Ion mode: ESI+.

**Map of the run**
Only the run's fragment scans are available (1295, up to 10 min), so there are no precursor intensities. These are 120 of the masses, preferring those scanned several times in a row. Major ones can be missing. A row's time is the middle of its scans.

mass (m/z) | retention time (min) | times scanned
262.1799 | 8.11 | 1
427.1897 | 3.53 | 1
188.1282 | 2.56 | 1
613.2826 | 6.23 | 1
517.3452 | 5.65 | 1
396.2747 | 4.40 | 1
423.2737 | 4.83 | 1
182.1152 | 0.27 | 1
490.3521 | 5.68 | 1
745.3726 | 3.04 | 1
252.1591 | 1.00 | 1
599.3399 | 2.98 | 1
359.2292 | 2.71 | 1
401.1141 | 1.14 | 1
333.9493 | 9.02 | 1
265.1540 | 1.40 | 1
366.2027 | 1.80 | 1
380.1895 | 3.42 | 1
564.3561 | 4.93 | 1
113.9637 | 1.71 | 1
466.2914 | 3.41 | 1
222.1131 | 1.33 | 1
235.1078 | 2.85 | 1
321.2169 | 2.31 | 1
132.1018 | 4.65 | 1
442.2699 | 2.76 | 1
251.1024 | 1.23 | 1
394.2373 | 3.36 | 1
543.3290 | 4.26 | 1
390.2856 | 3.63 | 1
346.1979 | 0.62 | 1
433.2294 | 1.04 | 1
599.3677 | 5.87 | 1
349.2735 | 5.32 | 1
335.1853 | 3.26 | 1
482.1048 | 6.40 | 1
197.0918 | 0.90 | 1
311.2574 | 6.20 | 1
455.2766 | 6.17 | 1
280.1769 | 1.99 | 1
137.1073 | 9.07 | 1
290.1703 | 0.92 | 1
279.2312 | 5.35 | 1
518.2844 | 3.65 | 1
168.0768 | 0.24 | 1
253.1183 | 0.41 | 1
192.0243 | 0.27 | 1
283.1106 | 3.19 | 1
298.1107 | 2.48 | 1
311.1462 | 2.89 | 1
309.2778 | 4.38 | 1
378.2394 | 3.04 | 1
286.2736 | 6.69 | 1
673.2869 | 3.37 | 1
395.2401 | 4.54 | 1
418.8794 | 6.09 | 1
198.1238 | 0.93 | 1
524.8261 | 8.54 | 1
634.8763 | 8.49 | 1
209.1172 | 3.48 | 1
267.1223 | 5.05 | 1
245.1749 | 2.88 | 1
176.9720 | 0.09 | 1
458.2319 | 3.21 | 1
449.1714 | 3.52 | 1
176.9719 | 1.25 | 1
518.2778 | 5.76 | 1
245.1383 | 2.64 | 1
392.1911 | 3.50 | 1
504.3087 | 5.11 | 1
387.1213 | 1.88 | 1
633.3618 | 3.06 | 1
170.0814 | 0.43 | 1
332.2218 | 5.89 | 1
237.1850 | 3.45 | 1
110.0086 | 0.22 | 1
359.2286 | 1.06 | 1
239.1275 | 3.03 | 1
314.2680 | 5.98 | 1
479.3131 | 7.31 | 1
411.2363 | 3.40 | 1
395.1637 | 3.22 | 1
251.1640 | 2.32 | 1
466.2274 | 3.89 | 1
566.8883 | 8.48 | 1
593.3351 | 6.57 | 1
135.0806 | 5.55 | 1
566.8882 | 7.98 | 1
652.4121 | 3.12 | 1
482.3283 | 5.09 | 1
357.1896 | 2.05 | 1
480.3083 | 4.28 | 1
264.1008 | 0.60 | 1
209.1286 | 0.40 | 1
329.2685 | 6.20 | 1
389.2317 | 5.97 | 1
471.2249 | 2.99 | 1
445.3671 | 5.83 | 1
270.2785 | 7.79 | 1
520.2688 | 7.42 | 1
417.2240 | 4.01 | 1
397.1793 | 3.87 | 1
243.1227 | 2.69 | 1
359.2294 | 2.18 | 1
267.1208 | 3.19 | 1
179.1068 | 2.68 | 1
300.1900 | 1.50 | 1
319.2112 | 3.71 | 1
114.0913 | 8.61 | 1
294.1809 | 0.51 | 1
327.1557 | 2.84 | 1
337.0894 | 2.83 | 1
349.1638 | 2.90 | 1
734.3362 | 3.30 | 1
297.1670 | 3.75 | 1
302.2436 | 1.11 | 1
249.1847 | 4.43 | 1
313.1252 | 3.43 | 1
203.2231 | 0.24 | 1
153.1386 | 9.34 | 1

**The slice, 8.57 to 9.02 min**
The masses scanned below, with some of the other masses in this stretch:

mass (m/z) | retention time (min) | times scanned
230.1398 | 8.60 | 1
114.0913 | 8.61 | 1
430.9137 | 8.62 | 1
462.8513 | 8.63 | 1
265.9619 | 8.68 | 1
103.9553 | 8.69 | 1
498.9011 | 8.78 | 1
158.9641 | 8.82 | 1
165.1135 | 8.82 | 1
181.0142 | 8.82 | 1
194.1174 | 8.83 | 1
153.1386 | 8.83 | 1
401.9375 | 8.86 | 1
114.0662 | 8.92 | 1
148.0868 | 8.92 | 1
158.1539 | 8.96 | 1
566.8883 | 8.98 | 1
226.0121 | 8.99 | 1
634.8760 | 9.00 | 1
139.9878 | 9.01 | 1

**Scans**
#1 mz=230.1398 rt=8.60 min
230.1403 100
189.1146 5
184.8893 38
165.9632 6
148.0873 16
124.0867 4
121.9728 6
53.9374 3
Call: Best ion formula, uncertain: C12H16N5+. This ion alone may not settle the call.

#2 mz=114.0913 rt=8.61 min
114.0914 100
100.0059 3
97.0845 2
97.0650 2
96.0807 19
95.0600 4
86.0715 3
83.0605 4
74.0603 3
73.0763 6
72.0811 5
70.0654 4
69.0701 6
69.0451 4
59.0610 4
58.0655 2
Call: Ion C6H12NO+, likely [M+H]+ of C6H11NO; structure open. Confidence 0.83.
Structure candidates for C6H11NO [M+H]+, most likely first: Caprolactam, OC1=NCCCCC1, p=13%; 1-(1-amino-2-methylcyclopropyl)ethanone, CC(=O)C1(N)CC1C, p=10%; 1-(prop-1-en-2-ylamino)propan-2-one, C=C(C)NCC(C)=O, p=5%; not listed, p=72%
Fragment ions: 114.0914: C6H12NO+ (precursor); 97.0650: C6H9O+ (NH3 lost); 96.0807: C6H10N+ (H2O lost); 74.0603: C3H8NO+ (C3H4 lost); 72.0811: C4H10N+ (C2H2O lost); 70.0654: C4H8N+ (C2H4O lost); 69.0701: C5H9+ (CH3NO lost); 58.0655: C3H8N+ (C3H4O lost)

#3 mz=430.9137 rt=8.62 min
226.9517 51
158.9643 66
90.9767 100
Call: Likely salt cluster ion. Confidence 0.84.

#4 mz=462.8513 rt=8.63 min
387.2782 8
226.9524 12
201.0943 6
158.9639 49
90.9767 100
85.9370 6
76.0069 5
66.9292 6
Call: Probably not a sample metabolite as such: salt cluster ion, C4H8O10Cl2Na6K+. Confidence 0.87.

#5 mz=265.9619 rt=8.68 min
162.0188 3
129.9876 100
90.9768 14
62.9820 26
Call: Likely inorganic or metal-containing ion. Confidence 0.80.

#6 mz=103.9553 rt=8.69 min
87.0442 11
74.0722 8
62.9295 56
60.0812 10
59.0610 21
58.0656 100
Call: No annotation.

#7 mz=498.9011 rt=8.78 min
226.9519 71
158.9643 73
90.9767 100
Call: Likely salt cluster ion. Confidence 0.96.

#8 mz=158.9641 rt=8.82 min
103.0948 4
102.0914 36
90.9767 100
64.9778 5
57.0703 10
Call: Likely salt cluster ion. Confidence 0.80.

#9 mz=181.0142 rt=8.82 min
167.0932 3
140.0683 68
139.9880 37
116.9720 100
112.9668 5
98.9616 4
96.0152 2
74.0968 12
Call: Likely inorganic or metal-containing ion. Confidence 0.80.

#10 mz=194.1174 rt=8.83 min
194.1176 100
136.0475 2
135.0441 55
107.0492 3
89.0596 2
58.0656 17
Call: [M]+ of C11H16NO2; best candidate, uncertain: (4-carboxyphenyl)methyl-trimethylazanium, C[N+](C)(C)Cc1ccc(C(=O)O)cc1. Confidence 0.58.
Structure candidates for C11H16NO2 [M]+, most likely first: (4-carboxyphenyl)methyl-trimethylazanium, C[N+](C)(C)Cc1ccc(C(=O)O)cc1, p=58%; (3-carboxyphenyl)methyl-trimethylazanium, C[N+](C)(C)Cc1cccc(C(=O)O)c1, p=6%; not listed, p=36%
Fragment ions: 194.1176: C11H16NO2+ (precursor); 135.0441: C8H7O2+ (C3H9N lost); 107.0492: C7H7O+ (C4H9NO lost); 58.0656: C3H8N+

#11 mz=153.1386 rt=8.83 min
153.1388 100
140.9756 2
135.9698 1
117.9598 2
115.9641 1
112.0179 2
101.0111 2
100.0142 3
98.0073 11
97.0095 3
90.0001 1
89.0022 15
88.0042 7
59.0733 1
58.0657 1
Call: Best ion formula, uncertain: C9H17N2+. A better scan would help confirm this.

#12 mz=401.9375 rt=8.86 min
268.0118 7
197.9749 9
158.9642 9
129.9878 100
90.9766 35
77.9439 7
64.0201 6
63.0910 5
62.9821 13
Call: Likely inorganic or metal-containing ion. Confidence 0.80.

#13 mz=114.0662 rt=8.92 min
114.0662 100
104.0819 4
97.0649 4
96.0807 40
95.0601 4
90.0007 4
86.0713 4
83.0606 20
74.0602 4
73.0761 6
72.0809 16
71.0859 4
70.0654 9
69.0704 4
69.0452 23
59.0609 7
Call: Best ion formula, uncertain: C4H8N3O+.

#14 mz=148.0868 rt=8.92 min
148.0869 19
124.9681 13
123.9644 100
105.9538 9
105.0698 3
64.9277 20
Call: Best ion formula, uncertain: C8H10N3+. The call may need more than this one scan. Some main peaks are unassigned, so the spectrum may be mixed.

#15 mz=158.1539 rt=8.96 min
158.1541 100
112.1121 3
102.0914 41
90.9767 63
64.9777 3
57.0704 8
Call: Ion C9H20NO+, likely [M+H]+ of C9H19NO; structure open.

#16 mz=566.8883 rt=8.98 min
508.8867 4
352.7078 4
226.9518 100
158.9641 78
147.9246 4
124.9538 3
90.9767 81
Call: Likely salt cluster ion. Confidence 0.80.

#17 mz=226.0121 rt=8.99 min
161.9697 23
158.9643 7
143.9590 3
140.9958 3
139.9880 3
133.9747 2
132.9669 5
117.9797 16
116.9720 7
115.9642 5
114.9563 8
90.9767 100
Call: Likely inorganic or metal-containing ion. Confidence 0.80.

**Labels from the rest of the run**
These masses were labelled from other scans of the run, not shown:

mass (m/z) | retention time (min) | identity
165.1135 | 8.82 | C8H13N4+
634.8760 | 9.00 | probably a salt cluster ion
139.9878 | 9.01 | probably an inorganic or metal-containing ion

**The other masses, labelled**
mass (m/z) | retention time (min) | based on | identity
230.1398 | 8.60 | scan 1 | tentatively C12H16N5+
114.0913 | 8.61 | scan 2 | probably C6H11NO [M+H]+
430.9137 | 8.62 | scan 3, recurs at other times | probably a salt cluster ion (perhaps background, or a peak's tail)
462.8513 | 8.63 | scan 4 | probably a salt cluster ion
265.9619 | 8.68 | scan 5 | probably an inorganic or metal-containing ion
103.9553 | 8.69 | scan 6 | unassigned
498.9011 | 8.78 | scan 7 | probably a salt cluster ion
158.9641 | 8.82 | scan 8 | probably a salt cluster ion
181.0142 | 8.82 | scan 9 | probably an inorganic or metal-containing ion
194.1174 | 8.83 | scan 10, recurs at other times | tentatively (4-carboxyphenyl)methyl-trimethylazanium, C11H16NO2 [M]+, usually a lab contaminant (perhaps background, or a peak's tail)
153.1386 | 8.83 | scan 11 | tentatively C9H17N2+
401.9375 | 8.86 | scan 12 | probably an inorganic or metal-containing ion
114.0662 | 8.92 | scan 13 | tentatively C4H8N3O+
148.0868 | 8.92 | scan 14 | tentatively C8H10N3+ (the spectrum may be mixed)
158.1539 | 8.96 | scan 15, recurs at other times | probably C9H19NO [M+H]+ (perhaps background, or a peak's tail)
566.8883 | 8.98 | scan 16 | probably a salt cluster ion
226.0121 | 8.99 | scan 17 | probably an inorganic or metal-containing ion